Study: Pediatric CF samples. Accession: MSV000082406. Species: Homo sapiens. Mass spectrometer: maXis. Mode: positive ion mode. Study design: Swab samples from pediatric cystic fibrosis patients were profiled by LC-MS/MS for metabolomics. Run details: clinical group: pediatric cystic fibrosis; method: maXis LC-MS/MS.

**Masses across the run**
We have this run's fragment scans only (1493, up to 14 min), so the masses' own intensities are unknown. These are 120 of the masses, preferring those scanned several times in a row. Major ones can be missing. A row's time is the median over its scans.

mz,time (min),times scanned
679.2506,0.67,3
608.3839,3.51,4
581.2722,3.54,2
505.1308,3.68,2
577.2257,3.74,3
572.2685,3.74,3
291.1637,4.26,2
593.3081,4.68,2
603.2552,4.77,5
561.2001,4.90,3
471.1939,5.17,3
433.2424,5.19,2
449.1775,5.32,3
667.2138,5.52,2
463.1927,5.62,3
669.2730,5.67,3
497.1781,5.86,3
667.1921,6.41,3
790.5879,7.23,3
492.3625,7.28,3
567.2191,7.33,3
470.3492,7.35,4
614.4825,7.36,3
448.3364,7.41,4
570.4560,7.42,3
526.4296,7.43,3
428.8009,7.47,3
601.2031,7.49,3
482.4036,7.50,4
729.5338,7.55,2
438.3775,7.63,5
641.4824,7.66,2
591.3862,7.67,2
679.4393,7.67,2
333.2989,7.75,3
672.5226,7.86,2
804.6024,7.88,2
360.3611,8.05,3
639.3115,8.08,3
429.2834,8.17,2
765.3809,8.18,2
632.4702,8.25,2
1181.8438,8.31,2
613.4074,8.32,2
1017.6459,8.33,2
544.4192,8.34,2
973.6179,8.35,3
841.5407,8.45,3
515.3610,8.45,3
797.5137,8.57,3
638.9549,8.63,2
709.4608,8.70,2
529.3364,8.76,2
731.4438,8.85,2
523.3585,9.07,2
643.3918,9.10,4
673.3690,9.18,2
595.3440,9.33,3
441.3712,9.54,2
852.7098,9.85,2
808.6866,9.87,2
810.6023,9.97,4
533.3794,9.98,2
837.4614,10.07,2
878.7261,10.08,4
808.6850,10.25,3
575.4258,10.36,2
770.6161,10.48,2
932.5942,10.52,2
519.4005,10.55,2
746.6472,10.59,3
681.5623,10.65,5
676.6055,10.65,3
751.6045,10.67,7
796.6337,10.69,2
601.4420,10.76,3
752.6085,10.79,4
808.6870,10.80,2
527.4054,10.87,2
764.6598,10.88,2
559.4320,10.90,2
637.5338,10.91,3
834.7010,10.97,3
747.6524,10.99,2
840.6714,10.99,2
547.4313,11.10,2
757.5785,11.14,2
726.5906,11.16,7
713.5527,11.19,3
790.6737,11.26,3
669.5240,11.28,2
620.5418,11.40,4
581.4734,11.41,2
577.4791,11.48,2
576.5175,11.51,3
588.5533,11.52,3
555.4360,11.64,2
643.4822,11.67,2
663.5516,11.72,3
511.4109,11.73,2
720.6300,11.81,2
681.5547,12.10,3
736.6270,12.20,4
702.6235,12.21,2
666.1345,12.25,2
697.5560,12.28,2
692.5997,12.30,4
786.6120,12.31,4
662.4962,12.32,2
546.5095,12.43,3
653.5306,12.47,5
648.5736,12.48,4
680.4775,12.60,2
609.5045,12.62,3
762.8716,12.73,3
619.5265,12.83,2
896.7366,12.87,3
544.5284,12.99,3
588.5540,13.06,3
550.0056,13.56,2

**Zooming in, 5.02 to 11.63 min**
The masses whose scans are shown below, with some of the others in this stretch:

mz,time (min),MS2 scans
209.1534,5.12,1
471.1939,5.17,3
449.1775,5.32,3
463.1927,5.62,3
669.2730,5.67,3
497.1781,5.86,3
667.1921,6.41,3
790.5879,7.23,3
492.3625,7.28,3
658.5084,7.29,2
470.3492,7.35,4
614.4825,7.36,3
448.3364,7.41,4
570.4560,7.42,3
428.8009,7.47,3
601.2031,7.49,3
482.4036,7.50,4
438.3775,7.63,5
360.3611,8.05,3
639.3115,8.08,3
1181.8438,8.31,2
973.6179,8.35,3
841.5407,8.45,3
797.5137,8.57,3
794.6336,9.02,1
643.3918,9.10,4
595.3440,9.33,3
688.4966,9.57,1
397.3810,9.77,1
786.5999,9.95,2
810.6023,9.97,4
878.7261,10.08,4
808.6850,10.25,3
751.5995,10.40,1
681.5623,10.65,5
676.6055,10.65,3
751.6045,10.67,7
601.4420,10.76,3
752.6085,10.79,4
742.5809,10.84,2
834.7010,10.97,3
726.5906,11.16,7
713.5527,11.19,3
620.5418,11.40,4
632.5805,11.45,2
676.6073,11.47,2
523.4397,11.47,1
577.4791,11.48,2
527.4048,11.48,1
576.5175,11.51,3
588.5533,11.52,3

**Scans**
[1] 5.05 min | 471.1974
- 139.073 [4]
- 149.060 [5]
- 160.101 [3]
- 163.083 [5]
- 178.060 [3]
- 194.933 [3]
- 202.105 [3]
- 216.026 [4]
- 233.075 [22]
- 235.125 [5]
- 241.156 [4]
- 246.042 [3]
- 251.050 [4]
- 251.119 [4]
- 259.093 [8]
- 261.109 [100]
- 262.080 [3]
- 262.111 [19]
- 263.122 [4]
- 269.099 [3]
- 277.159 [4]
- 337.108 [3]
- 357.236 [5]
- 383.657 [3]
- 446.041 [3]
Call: Composition C24H32NaO8+; not identified further.
Fragment ions:
  139.073 = C6H12NaO2+
  149.060 = C9H9O2+
  259.093 = C13H16NaO4+
  261.109 = C13H18NaO4+

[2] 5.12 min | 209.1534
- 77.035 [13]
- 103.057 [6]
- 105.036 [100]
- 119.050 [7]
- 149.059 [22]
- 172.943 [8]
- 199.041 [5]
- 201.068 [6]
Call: Composition C13H21O2+; not identified further. This scan alone may not settle the call. Much of the strong signal is not assigned to this ion.

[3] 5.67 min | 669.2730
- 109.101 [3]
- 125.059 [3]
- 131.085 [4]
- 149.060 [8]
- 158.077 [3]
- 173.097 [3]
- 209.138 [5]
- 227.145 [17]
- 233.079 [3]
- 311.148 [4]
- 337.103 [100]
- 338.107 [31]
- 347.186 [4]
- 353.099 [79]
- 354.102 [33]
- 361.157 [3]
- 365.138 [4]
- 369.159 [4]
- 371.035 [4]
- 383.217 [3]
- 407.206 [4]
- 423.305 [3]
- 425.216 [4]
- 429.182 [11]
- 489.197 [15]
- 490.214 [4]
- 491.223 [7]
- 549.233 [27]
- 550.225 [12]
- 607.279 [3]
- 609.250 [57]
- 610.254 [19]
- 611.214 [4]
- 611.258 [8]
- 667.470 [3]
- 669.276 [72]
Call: Ion C36H40F3N2O7+; neutral C36H39F3N2O7, RDBE 17; structure open.
Fragment ions:
  131.085 = C10H11+
  149.060 = C6H10FO3+
  209.138 = C9H21O5+
  227.145 = C10H21F2O3+
  609.250 = C34H37F2NO7+•
  669.276 = precursor

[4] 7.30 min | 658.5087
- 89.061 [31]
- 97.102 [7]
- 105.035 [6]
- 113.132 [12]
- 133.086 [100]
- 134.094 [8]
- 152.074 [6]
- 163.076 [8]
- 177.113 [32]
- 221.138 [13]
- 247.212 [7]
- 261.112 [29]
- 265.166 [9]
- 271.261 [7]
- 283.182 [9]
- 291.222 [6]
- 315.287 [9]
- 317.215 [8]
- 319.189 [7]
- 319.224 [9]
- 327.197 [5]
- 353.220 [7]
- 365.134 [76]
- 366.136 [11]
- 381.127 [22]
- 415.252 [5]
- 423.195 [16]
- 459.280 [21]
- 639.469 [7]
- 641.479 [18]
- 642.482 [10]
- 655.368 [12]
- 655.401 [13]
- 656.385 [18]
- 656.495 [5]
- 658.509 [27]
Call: Composition C33H72NO11+; not identified further. Likely class: Organooxygen compounds.
Fragment ions:
  97.102 = C7H13+
  113.132 = C8H17+
  133.086 = C6H13O3+
  177.113 = C11H15NO+•
  221.138 = C10H21O5+
  261.112 = C15H17O4+
  271.261 = C17H35O2+
  315.287 = C19H39O3+
  319.189 = C19H27O4+
  415.252 = C18H39O10+
  459.280 = C20H43O11+
  641.479 = C33H69O11+
  658.509 = precursor

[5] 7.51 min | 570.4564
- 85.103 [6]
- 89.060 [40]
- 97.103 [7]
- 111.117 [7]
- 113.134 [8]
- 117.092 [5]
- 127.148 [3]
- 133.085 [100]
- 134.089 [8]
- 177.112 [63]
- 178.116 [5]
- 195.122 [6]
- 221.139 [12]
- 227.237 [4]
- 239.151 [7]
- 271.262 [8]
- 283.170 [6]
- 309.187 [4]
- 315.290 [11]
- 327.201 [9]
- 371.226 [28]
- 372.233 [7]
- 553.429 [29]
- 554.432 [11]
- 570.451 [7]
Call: C29H64NO9+; most likely C29H60O9 as [M+NH4]+. No structure assigned.
Fragment ions:
  89.060 = C4H9O2+
  111.117 = C8H15+
  133.085 = C6H13O3+
  177.112 = C8H17O4+
  195.122 = C8H19O5+
  271.262 = C17H35O2+
  327.201 = C14H31O8+
  371.226 = C16H35O9+
  553.429 = C29H61O9+
  570.451 = precursor
Ranked candidates for C29H60O9 [M+NH4]+:
  CCCCCCCCCCCCCOCCOCCOCCOCCOCCOCCOCCOCCO, p=33%
  CC(C)CCCCCCCCCCOCCOCCOCCOCCOCCOCCOCCOCCO, p=7%
  none of these, p=60%

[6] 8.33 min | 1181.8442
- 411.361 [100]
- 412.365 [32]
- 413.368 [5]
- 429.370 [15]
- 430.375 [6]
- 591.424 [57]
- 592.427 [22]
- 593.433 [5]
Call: Composition C70H117O14+; not identified further.
Fragment ions:
  411.361 = C29H47O+
  429.370 = C29H49O2+

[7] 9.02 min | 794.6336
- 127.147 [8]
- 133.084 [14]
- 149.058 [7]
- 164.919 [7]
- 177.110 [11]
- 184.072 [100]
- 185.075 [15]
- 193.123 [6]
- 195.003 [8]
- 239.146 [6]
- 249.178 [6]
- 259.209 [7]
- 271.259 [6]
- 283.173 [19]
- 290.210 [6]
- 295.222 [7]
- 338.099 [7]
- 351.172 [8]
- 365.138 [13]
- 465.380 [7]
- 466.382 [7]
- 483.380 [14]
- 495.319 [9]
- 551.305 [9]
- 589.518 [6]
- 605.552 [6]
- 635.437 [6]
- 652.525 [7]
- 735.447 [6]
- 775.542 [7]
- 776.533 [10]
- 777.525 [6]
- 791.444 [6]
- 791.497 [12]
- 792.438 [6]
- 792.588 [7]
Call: Fragments with one fitting formula: 127.147 C9H19+. No formula scored well. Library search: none.

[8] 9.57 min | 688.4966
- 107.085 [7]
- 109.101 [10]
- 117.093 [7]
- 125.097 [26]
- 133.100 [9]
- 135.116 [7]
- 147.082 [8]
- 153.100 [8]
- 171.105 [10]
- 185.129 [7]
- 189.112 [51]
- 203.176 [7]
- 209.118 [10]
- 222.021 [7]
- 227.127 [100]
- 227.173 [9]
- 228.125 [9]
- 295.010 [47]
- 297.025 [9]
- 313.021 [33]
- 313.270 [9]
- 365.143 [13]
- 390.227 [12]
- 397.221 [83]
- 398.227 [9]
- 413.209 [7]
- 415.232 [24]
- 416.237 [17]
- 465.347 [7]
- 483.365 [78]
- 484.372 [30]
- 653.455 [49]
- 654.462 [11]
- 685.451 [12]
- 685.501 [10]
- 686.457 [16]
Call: Ion formula probably C37H70NO10+.
Fragment ions:
  107.085 = C8H11+
  109.101 = C8H13+
  133.100 = C10H13+
  135.116 = C10H15+
  189.112 = C9H17O4+
  227.127 = C12H19O4+
  365.143 = C15H25O10+
  415.232 = C21H35O8+
  416.237 = C21H36O8+•
  483.365 = C28H51O6+

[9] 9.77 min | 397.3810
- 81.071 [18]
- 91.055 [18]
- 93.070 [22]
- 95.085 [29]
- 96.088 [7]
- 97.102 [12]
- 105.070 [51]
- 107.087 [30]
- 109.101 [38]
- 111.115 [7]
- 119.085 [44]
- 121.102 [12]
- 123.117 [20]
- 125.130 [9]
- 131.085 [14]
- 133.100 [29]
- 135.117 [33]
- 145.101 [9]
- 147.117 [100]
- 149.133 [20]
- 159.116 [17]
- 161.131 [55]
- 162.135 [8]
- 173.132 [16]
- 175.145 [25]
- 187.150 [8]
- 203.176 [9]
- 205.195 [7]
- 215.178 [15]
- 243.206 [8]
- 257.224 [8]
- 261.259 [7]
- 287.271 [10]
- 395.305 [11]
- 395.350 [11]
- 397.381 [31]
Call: Fragments with one fitting formula: 173.132 C13H17+, 159.116 C12H15+, 147.117 C11H15+, 145.101 C11H13+, 133.100 C10H13+, 131.085 C10H11+, 123.117 C9H15+, 119.085 C9H11+, 109.101 C8H13+, 105.070 C8H9+, 97.102 C7H13+, 95.085 C7H11+, 93.070 C7H9+, 91.055 C7H7+. Possible markers: 91.055 (benzyl or tropylium). No formula scored well. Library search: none.

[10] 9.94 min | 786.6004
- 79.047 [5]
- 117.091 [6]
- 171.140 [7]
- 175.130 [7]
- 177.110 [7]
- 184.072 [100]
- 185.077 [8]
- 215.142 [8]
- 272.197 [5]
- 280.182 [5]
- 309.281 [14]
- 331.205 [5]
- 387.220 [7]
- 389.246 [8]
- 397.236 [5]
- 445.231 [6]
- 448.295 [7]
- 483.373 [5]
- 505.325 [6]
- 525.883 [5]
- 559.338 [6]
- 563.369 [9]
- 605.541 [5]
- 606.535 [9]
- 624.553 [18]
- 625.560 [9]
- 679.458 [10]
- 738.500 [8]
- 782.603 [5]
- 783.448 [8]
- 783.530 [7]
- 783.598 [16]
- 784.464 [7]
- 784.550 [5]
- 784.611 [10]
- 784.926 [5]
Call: Lipid: PC 36:2 (C44H84NO8P, [M+H]+).
Fragment ions:
  117.091 = C6H13O2+
  184.072 = C5H15NO4P+
  215.142 = C15H19O+
  331.205 = C24H27O+
  389.246 = C27H33O2+
  397.236 = C25H33O4+
  559.338 = C29H52O8P+
  563.369 = C29H56O8P+
  624.553 = C38H74NO5+

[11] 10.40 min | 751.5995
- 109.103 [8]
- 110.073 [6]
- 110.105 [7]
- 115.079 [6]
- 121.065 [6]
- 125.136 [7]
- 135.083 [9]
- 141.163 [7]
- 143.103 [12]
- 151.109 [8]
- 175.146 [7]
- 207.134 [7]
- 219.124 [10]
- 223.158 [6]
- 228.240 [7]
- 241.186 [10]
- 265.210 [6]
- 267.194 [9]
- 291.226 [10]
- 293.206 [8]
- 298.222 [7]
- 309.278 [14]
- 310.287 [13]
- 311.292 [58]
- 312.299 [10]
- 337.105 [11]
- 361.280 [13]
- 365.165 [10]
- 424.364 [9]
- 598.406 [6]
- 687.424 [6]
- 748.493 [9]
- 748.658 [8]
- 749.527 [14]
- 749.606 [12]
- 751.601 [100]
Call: Fragments with one fitting formula: 141.163 C10H21+, 121.065 C8H9O+. No formula scored well. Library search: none.

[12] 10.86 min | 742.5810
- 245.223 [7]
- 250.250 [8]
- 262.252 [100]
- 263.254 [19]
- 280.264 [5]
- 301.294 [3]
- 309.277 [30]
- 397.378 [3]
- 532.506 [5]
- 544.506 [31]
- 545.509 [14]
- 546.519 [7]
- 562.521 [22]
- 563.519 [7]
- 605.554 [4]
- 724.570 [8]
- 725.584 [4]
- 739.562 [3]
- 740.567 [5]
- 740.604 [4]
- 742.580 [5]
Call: C42H80NO9+; most likely C42H79NO9 as [M+H]+. No structure assigned.
Fragment ions:
  262.252 = C18H32N+
  280.264 = C18H34NO+
  309.277 = C20H37O2+
  532.506 = C35H66NO2+
  544.506 = C36H66NO2+
  563.519 = C40H67O+
  724.570 = C42H78NO8+
  742.580 = precursor

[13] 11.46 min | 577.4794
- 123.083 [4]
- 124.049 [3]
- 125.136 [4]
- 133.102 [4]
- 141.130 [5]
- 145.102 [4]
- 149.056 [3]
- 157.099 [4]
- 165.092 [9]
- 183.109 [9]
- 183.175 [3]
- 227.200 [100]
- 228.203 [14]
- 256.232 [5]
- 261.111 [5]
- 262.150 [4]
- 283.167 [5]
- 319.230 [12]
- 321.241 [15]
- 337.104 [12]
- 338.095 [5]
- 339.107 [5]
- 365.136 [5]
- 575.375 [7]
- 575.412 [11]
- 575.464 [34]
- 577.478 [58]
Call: Ion formula probably C36H65O5+. This scan alone may not settle the call.
Fragment ions:
  227.200 = C14H27O2+
  283.167 = C19H23O2+
  321.241 = C20H33O3+
  577.478 = precursor

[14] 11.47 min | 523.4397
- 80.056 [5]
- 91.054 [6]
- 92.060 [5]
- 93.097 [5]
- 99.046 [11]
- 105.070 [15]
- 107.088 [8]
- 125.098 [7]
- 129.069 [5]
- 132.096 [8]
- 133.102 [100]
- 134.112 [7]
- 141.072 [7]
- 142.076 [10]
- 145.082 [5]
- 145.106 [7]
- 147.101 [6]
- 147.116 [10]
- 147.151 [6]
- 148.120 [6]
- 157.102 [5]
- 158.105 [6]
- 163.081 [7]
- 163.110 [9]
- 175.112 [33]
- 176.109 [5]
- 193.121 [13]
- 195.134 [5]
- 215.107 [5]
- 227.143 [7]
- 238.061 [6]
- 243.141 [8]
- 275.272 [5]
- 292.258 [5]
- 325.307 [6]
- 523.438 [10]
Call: Fragments with one fitting formula: 147.116 C11H15+, 147.101 C7H15O3+, 105.070 C8H9+, 91.054 C7H7+. No formula scored well. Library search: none.

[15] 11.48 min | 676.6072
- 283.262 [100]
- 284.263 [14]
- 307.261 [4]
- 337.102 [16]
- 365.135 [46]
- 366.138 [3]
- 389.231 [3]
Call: [M+NH4]+ of C39H78O7; probably CCCCCCCCCCCCCCCC(=O)OCCOCCOCCOCCOCCOCCCCCCCCCCCCC or a near isomer.
Fragment ions:
  283.262 = C18H35O2+

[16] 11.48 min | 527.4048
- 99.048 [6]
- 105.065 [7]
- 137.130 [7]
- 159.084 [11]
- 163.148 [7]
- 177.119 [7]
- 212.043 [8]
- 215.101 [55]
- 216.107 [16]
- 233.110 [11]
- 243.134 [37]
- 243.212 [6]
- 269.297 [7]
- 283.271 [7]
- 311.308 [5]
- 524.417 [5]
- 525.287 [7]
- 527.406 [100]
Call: Ion formula probably C32H56NaO4+. This ion alone may not settle the call.

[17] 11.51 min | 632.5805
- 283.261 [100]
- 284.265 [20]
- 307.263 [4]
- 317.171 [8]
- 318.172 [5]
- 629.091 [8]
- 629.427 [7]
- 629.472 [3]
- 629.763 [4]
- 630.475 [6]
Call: Ion formula probably C37H78NO6+.

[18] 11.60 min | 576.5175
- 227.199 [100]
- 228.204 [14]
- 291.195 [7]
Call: C33H70NO6+; most likely C33H66O6 as [M+NH4]+. No structure assigned.
Fragment ions:
  227.199 = C14H27O2+
Ranked candidates for C33H66O6 [M+NH4]+:
  2-[2-[2-(2-tridecoxyethoxy)ethoxy]ethoxy]ethyl dodecanoate, CCCCCCCCCCCCCOCCOCCOCCOCCOC(=O)CCCCCCCCCCC, p=51%
  none of these, p=49%

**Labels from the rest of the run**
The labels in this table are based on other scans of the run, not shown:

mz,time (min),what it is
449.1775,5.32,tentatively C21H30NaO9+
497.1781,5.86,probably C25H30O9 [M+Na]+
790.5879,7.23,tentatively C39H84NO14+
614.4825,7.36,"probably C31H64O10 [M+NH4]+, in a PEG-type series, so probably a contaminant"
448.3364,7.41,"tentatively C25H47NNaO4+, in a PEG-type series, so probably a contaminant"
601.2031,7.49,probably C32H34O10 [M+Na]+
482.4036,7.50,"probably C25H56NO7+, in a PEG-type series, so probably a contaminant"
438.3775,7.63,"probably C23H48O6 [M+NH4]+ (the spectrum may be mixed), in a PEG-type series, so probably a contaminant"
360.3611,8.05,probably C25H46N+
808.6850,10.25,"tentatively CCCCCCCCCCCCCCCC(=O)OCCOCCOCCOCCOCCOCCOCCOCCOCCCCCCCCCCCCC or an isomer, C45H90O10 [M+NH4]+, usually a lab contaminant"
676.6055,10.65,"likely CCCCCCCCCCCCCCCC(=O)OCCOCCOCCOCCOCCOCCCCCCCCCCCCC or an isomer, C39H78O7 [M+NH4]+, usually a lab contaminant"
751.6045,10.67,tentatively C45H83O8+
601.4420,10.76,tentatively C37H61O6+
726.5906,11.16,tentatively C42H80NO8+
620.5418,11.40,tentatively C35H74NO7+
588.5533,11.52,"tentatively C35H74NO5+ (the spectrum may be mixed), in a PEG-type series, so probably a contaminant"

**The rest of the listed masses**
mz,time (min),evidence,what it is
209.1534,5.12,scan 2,probably C13H21O2+ (the spectrum may be mixed)
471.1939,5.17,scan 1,C24H32NaO8+
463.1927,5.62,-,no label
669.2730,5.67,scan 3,C36H40F3N2O7+
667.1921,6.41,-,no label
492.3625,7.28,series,"probably a PEG-type polymer or detergent, in a series 44.026 Da apart in neutral mass"
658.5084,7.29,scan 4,"C33H72NO11+, in a PEG-type series, so probably a contaminant"
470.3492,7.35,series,"probably a PEG-type polymer or detergent, in a series 44.026 Da apart in neutral mass"
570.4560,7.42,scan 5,"probably C29H60O9 [M+NH4]+, in a PEG-type series, so probably a contaminant"
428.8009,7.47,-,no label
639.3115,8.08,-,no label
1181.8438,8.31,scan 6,C70H117O14+
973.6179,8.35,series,"probably a PEG-type polymer or detergent, in a series 44.026 Da apart in neutral mass"
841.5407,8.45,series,"probably a PEG-type polymer or detergent, in a series 44.026 Da apart in neutral mass"
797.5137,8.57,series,"probably a PEG-type polymer or detergent, in a series 44.026 Da apart in neutral mass"
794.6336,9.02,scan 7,no label
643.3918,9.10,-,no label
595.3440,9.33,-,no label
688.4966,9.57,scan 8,tentatively C37H70NO10+
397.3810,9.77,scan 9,no label
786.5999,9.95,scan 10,"PC 36:2, C44H84NO8P [M+H]+"
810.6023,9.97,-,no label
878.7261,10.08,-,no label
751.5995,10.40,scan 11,no label
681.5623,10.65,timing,"probably [M+Na]+ of the molecule that gives 676.6055 (C39H78O7), usually a lab contaminant"
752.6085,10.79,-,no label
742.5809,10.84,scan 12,probably C42H79NO9 [M+H]+
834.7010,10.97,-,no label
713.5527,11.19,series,"probably a PEG-type polymer or detergent, in a series 44.026 Da apart in neutral mass"
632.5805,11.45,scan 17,"tentatively C37H78NO6+, in a PEG-type series, so probably a contaminant"
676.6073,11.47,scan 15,"likely CCCCCCCCCCCCCCCC(=O)OCCOCCOCCOCCOCCOCCCCCCCCCCCCC or an isomer, C39H78O7 [M+NH4]+, usually a lab contaminant"
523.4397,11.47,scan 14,no label
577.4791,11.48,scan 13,tentatively C36H65O5+
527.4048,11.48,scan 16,tentatively C32H56NaO4+
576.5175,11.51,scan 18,probably C33H66O6 [M+NH4]+

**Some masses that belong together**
- At 10.65 min, 2 masses probably come from one molecule, likely CCCCCCCCCCCCCCCC(=O)OCCOCCOCCOCCOCCOCCCCCCCCCCCCC or an isomer (C39H78O7), usually a lab contaminant: 676.6055 [M+NH4]+ and 681.5623 [M+Na]+.